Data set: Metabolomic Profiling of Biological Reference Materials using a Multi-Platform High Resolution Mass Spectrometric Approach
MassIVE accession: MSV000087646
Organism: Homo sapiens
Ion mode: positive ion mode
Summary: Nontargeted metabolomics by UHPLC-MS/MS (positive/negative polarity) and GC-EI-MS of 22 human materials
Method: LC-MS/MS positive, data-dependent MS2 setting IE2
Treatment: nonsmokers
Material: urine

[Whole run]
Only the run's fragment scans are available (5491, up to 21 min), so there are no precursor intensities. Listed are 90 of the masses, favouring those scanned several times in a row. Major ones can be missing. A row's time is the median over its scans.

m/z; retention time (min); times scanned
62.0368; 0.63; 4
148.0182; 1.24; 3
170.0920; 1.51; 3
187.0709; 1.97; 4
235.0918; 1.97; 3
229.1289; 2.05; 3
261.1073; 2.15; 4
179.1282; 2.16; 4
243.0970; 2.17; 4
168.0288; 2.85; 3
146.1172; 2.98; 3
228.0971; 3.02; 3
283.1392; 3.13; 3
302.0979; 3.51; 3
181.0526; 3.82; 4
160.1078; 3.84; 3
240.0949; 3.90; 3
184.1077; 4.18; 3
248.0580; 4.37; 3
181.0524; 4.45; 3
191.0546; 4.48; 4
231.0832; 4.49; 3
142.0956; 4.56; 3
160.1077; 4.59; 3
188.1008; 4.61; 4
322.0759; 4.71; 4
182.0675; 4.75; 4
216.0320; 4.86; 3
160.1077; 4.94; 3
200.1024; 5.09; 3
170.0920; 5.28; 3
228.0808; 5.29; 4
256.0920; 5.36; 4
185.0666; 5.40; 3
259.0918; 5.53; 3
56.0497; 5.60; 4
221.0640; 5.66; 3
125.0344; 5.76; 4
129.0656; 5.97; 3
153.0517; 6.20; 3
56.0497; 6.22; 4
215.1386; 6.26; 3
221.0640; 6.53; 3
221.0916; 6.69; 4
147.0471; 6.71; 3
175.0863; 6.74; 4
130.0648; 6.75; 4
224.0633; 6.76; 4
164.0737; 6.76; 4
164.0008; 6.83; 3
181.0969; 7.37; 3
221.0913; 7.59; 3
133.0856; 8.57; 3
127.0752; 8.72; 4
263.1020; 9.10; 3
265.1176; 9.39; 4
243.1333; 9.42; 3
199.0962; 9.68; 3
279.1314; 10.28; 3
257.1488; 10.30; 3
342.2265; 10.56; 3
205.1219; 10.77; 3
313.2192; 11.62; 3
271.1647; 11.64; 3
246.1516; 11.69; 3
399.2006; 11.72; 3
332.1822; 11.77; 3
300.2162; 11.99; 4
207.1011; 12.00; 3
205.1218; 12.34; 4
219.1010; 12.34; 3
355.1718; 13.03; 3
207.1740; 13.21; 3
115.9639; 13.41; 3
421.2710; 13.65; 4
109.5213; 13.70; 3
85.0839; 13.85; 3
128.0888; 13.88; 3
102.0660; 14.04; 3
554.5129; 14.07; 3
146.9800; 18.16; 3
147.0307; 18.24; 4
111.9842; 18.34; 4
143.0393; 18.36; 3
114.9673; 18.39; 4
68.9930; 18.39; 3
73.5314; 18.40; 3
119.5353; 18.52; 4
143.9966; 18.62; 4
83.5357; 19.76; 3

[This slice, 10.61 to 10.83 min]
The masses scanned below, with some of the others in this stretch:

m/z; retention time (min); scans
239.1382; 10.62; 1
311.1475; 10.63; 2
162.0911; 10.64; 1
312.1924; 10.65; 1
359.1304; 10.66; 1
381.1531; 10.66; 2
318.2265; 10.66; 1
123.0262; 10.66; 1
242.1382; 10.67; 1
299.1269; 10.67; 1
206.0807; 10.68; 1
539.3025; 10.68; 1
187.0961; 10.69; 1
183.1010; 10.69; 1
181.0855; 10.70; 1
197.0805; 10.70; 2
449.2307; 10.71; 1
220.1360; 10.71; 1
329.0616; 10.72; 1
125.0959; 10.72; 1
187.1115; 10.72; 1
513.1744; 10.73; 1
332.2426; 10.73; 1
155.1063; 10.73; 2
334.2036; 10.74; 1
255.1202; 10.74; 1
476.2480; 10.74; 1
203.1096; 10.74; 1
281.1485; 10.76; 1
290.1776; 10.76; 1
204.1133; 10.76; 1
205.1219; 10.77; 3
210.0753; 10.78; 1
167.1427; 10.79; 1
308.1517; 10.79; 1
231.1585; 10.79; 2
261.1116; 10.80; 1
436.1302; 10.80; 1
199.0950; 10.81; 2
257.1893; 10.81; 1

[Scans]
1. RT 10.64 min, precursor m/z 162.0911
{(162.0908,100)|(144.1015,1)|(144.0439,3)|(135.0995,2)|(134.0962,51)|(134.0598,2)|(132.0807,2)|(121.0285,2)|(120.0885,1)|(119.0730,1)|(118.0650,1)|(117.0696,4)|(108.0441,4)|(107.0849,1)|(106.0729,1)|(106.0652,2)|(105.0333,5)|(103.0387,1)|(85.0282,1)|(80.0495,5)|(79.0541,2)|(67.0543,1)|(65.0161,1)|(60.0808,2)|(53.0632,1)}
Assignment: Composition C10H12NO+; not identified further.
Assigned peaks: 80.0495 = C5H6N+; 105.0333 = C7H5O+; 108.0441 = C6H6NO+; 117.0696 = C9H9+; 134.0598 = C8H8NO+; 134.0962 = C9H12N+; 162.0908 = C10H12NO+ (precursor)

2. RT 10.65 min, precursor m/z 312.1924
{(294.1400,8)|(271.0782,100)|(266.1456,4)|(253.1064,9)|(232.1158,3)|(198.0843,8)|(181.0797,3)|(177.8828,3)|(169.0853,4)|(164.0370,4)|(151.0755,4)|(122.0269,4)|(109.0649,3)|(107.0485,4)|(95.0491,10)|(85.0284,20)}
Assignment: Tentative composition C15H26N3O4+. Another ion of the same compound would help confirm this. Some main peaks are unassigned, so the spectrum may be mixed.

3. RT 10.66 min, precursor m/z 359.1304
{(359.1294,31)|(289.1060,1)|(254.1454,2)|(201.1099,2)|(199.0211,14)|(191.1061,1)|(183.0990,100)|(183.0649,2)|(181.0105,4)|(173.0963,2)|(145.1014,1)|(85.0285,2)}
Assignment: Likely formula C14H24O9 ([M+Na]+, ion C14H24NaO9+).
Assigned peaks: 183.0990 = C8H16NaO3+; 199.0211 = C6H8NaO6+; 359.1294 = C14H24NaO9+ (precursor)

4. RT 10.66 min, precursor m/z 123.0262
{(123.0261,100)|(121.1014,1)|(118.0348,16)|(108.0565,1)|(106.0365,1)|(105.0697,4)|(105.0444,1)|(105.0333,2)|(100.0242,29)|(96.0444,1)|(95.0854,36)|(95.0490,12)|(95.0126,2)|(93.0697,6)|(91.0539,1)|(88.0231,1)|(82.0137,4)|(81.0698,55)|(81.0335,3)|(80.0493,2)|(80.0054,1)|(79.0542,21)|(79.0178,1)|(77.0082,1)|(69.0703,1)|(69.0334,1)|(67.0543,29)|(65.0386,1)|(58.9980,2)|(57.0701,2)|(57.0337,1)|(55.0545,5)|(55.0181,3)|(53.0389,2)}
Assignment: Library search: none. No formula scored well.

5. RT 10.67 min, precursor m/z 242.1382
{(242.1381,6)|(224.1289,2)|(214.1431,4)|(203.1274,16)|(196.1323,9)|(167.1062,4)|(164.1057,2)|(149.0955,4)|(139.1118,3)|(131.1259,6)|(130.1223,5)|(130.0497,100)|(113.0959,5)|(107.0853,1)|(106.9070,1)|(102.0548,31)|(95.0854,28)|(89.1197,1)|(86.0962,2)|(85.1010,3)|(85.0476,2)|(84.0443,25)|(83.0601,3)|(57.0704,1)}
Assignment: Composition C12H20NO4+; not identified further.
Assigned peaks: 84.0443 = C4H6NO+; 95.0854 = C7H11+; 102.0548 = C4H8NO2+; 113.0959 = C7H13O+; 130.0497 = C5H8NO3+; 130.1223 = C7H16NO+; 196.1323 = C11H18NO2+; 203.1274 = C10H19O4+; 242.1381 = C12H20NO4+ (precursor)

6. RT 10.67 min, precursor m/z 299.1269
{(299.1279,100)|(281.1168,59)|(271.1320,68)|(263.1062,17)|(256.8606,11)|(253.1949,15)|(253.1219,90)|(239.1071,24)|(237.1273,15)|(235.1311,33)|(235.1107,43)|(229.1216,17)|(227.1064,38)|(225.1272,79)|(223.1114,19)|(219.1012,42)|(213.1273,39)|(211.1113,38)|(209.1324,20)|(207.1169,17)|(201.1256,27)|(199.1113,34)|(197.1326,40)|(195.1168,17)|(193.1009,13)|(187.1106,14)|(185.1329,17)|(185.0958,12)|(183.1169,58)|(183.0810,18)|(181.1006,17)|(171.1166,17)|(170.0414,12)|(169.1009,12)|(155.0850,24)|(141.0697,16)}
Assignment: Composition C18H19O4+; not identified further.
Structure candidates for C18H20O5 [M+H-H2O]+, most likely first: 21% Lentinellic acid, CC1(C)CC2C3OC(=O)C(C(=O)O)=CC3=C3C(=O)CC3(C)C2C1; 79% none of these
Assigned peaks: 141.0697 = C11H9+; 155.0850 = C12H11+; 169.1009 = C13H13+; 171.1166 = C13H15+; 181.1006 = C14H13+; 183.0810 = C13H11O+; 183.1169 = C14H15+; 185.0958 = C13H13O+; 185.1329 = C14H17+; 187.1106 = C13H15O+; 193.1009 = C15H13+; 195.1168 = C15H15+; 197.1326 = C15H17+; 199.1113 = C14H15O+; 207.1169 = C16H15+; 209.1324 = C16H17+; 211.1113 = C15H15O+; 213.1273 = C15H17O+; 219.1012 = C13H15O3+; 223.1114 = C16H15O+; 225.1272 = C16H17O+; 227.1064 = C15H15O2+; 229.1216 = C15H17O2+; 235.1107 = C17H15O+; 237.1273 = C17H17O+; 239.1071 = C16H15O2+; 253.1219 = C17H17O2+; 263.1062 = C18H15O2+; 271.1320 = C17H19O3+; 281.1168 = C18H17O3+; 299.1279 = C18H19O4+ (precursor)

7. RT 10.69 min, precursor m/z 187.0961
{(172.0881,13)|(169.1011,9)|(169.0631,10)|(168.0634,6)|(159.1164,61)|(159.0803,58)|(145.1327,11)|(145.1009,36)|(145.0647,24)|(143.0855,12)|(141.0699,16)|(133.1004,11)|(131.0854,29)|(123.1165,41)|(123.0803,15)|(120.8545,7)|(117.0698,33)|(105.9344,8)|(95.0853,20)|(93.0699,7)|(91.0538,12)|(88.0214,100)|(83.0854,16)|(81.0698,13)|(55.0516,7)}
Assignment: Composition C9H15O4+; not identified further. Another ion of the same compound would help confirm this.

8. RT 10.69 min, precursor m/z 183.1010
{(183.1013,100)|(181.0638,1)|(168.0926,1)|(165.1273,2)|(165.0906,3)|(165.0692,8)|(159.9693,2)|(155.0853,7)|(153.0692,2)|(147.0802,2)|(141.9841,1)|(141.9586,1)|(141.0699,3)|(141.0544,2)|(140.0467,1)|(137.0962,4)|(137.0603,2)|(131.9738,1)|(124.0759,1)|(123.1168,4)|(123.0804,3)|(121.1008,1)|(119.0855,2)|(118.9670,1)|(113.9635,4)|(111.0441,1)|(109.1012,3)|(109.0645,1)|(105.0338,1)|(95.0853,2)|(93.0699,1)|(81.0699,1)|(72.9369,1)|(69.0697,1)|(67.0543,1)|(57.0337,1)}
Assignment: Composition C10H15O3+; not identified further.
Assigned peaks: 57.0337 = C3H5O+; 67.0543 = C5H7+; 69.0697 = C5H9+; 81.0699 = C6H9+; 93.0699 = C7H9+; 95.0853 = C7H11+; 105.0338 = C7H5O+; 109.0645 = C7H9O+; 109.1012 = C8H13+; 111.0441 = C6H7O2+; 119.0855 = C9H11+; 121.1008 = C9H13+; 123.0804 = C8H11O+; 137.0603 = C8H9O2+; 137.0962 = C9H13O+; 140.0467 = C7H8O3+•; 141.0544 = C7H9O3+; 147.0802 = C10H11O+; 165.0906 = C10H13O2+; 183.1013 = C10H15O3+ (precursor)

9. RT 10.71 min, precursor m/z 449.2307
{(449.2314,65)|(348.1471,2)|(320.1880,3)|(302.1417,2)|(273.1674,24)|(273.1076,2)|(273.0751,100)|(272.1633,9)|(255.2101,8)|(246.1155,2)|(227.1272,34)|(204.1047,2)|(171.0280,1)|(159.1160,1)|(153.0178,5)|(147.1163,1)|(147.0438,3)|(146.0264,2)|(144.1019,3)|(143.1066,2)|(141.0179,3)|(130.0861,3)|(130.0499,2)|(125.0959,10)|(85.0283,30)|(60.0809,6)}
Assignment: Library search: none. Tentative formulas, best first: C20H37N2O7S+ 0.64. Assuming C20H37N2O7S+: fragments: 273.1674 C18H25S+, 273.0751 C7H17N2O7S+, 272.1633 C17H22NO2+, 255.2101 C19H27+, 227.1272 C12H19O4+, 153.0178 C7H5O4+, 125.0959 C8H13O+, 85.0283 C4H5O2+, 60.0809 C3H10N+.

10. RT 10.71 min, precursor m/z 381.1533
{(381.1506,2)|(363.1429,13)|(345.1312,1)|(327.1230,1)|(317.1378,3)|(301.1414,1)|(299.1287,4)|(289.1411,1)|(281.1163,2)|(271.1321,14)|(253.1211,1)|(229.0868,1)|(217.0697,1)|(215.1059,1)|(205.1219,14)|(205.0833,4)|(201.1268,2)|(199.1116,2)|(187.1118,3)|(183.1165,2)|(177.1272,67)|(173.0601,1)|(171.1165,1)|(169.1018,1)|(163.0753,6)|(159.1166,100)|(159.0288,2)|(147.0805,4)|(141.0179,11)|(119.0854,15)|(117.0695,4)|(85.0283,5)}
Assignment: Composition C19H25O8+; not identified further.
Assigned peaks: 85.0283 = C4H5O2+; 119.0854 = C9H11+; 141.0179 = C6H5O4+; 147.0805 = C10H11O+; 159.1166 = C12H15+; 163.0753 = C10H11O2+; 177.1272 = C12H17O+; 205.1219 = C13H17O2+; 271.1321 = C17H19O3+; 363.1429 = C19H23O7+; 381.1506 = C19H25O8+ (precursor)

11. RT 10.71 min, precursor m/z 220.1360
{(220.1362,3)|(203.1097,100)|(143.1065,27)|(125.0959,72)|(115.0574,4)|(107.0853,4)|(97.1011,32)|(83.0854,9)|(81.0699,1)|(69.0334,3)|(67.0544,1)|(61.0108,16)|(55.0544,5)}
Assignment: Composition C10H22NO2S+; not identified further.
Assigned peaks: 55.0544 = C4H7+; 61.0108 = C2H5S+; 83.0854 = C6H11+; 97.1011 = C7H13+; 125.0959 = C8H13O+; 143.1065 = C8H15O2+; 203.1097 = C10H19O2S+; 220.1362 = C10H22NO2S+ (precursor)

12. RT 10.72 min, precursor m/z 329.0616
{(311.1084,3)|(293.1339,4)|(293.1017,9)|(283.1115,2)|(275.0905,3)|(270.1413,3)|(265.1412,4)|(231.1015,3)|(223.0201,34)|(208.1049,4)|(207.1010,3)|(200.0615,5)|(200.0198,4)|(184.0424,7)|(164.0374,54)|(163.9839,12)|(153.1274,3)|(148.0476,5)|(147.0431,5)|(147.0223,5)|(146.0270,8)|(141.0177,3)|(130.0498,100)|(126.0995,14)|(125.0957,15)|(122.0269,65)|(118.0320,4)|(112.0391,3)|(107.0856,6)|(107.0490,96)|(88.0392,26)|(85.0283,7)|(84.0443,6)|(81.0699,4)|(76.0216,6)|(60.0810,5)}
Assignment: Likely formula C13H16N2O4S2 ([M+H]+, ion C13H17N2O4S2+).
Assigned peaks: 60.0810 = C3H10N+; 76.0216 = C2H6NS+; 81.0699 = C6H9+; 84.0443 = C4H6NO+; 85.0283 = C4H5O2+; 88.0392 = C3H6NO2+; 107.0490 = C7H7O+; 107.0856 = C8H11+; 118.0320 = C4H8NOS+; 122.0269 = C3H8NO2S+; 125.0957 = C8H13O+; 130.0498 = C5H8NO3+; 146.0270 = C5H8NO2S+; 147.0431 = C9H7O2+; 163.9839 = C4H6NO2S2+; 164.0374 = C5H10NO3S+; 184.0424 = C8H10NO2S+; 200.0198 = C8H10NOS2+; 223.0201 = C6H11N2O3S2+

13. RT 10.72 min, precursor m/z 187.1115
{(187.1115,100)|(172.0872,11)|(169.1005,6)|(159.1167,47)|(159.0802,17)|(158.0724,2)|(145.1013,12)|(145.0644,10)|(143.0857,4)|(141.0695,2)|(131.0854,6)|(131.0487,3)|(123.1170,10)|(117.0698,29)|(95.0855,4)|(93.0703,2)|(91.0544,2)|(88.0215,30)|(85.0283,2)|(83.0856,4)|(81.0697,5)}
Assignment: Composition C13H15O+; not identified further.
Assigned peaks: 81.0697 = C6H9+; 83.0856 = C6H11+; 91.0544 = C7H7+; 93.0703 = C7H9+; 95.0855 = C7H11+; 117.0698 = C9H9+; 131.0487 = C9H7O+; 131.0854 = C10H11+; 141.0695 = C11H9+; 143.0857 = C11H11+; 145.0644 = C10H9O+; 145.1013 = C11H13+; 159.0802 = C11H11O+; 159.1167 = C12H15+; 169.1005 = C13H13+; 172.0872 = C12H12O+•; 187.1115 = C13H15O+ (precursor)

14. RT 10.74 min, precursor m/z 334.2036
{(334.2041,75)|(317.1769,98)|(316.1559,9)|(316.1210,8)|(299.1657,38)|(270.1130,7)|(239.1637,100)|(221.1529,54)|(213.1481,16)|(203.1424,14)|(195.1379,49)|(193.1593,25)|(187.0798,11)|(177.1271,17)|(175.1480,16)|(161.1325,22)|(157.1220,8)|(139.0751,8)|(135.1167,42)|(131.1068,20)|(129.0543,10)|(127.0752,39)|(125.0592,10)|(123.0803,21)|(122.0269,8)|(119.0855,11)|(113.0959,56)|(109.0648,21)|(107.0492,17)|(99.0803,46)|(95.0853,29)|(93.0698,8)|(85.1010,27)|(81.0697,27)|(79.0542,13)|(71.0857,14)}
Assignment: Tentative composition C16H32NO4S+.
Assigned peaks: 71.0857 = C5H11+; 79.0542 = C6H7+; 81.0697 = C6H9+; 85.1010 = C6H13+; 93.0698 = C7H9+; 95.0853 = C7H11+; 99.0803 = C6H11O+; 107.0492 = C7H7O+; 109.0648 = C7H9O+; 113.0959 = C7H13O+; 119.0855 = C9H11+; 122.0269 = C3H8NO2S+; 123.0803 = C8H11O+; 125.0592 = C7H9O2+; 127.0752 = C7H11O2+; 129.0543 = C6H9O3+; 131.1068 = C7H15O2+; 135.1167 = C10H15+; 139.0751 = C8H11O2+; 157.1220 = C9H17O2+; 161.1325 = C12H17+; 175.1480 = C13H19+; 177.1271 = C12H17O+; 193.1593 = C13H21O+; 195.1379 = C12H19O2+; 203.1424 = C14H19O+; 213.1481 = C12H21O3+; 221.1529 = C14H21O2+; 239.1637 = C14H23O3+; 317.1769 = C16H29O4S+; 334.2041 = C16H32NO4S+ (precursor)

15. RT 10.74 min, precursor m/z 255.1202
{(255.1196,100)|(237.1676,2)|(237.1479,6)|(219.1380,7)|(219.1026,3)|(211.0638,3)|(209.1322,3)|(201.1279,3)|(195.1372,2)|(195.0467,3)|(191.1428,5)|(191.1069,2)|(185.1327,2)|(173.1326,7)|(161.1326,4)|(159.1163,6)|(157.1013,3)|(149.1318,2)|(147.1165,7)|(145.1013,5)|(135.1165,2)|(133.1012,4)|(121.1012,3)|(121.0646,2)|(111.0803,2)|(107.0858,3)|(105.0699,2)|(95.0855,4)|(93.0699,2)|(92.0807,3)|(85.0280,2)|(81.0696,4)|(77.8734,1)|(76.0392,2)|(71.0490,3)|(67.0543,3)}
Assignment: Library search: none. No formula scored well. Fragments with one fitting formula: 157.1013 C12H13+, 149.1318 C11H17+, 145.1013 C11H13+, 111.0803 C7H11O+, 105.0699 C8H9+, 95.0855 C7H11+, 93.0699 C7H9+, 85.0280 C4H5O2+, 81.0696 C6H9+, 76.0392 C2H6NO2+, 71.0490 C4H7O+, 67.0543 C5H7+.

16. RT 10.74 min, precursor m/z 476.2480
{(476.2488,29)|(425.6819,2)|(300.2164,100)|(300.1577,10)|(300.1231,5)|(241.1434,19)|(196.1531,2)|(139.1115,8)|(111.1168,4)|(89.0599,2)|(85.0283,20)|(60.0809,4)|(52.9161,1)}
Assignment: Tentative composition C22H38NO10+.
Assigned peaks: 85.0283 = C4H5O2+; 111.1168 = C8H15+; 139.1115 = C9H15O+; 241.1434 = C13H21O4+; 300.2164 = C16H30NO4+; 476.2488 = C22H38NO10+ (precursor)

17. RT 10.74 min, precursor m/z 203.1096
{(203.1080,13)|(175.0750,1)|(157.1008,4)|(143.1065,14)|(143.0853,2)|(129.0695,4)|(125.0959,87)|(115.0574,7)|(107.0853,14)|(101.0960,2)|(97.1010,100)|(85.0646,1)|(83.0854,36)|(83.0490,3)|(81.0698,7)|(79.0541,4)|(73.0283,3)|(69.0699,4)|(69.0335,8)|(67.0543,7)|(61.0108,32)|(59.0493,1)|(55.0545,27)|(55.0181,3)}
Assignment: Composition C10H19O2S+; not identified further.
Assigned peaks: 55.0545 = C4H7+; 61.0108 = C2H5S+; 67.0543 = C5H7+; 69.0335 = C4H5O+; 69.0699 = C5H9+; 79.0541 = C6H7+; 81.0698 = C6H9+; 83.0854 = C6H11+; 97.1010 = C7H13+; 107.0853 = C8H11+; 115.0574 = C6H11S+; 125.0959 = C8H13O+; 143.1065 = C8H15O2+; 203.1080 = C10H19O2S+ (precursor)

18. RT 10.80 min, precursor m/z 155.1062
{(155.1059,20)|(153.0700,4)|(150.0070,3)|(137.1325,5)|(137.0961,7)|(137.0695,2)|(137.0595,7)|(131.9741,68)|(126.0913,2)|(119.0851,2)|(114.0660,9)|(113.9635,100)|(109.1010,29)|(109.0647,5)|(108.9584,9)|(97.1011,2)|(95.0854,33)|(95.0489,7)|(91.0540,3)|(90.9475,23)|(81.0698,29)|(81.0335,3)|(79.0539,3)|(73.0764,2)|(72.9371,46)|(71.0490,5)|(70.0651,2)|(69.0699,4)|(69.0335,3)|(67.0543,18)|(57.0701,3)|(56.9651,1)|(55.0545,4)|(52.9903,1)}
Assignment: Likely formula C9H14O2 ([M+H]+, ion C9H15O2+). Some main peaks are unassigned, so the spectrum may be mixed.

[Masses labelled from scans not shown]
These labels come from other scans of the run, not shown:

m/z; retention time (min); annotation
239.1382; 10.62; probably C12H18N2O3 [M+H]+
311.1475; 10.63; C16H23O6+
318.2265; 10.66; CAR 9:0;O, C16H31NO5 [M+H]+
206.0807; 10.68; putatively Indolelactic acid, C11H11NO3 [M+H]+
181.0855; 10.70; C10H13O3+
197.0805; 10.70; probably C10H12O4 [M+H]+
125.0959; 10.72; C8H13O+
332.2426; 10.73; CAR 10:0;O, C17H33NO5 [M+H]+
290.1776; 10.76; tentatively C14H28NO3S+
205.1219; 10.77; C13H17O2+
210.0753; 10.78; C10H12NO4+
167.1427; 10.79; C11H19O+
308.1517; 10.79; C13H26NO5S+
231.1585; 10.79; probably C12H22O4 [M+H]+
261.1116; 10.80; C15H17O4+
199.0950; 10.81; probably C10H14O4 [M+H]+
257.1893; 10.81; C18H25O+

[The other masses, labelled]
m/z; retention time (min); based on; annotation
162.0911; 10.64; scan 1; C10H12NO+
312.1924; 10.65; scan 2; tentatively C15H26N3O4+ (the spectrum may be mixed)
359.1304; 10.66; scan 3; probably C14H24O9 [M+Na]+
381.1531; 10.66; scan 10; C19H25O8+
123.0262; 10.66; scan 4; unknown
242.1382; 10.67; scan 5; C12H20NO4+
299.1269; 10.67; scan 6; C18H19O4+
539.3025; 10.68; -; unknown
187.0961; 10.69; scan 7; probably C9H15O4+
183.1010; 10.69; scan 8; C10H15O3+
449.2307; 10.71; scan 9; unknown
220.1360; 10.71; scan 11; C10H22NO2S+
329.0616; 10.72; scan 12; probably C13H16N2O4S2 [M+H]+
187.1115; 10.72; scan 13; C13H15O+
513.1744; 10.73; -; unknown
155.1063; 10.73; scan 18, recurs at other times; probably C9H14O2 [M+H]+ (the spectrum may be mixed) (perhaps background, or a peak's tail)
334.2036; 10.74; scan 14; tentatively C16H32NO4S+
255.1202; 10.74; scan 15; unknown
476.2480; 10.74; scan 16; tentatively C22H38NO10+
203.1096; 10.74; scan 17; C10H19O2S+
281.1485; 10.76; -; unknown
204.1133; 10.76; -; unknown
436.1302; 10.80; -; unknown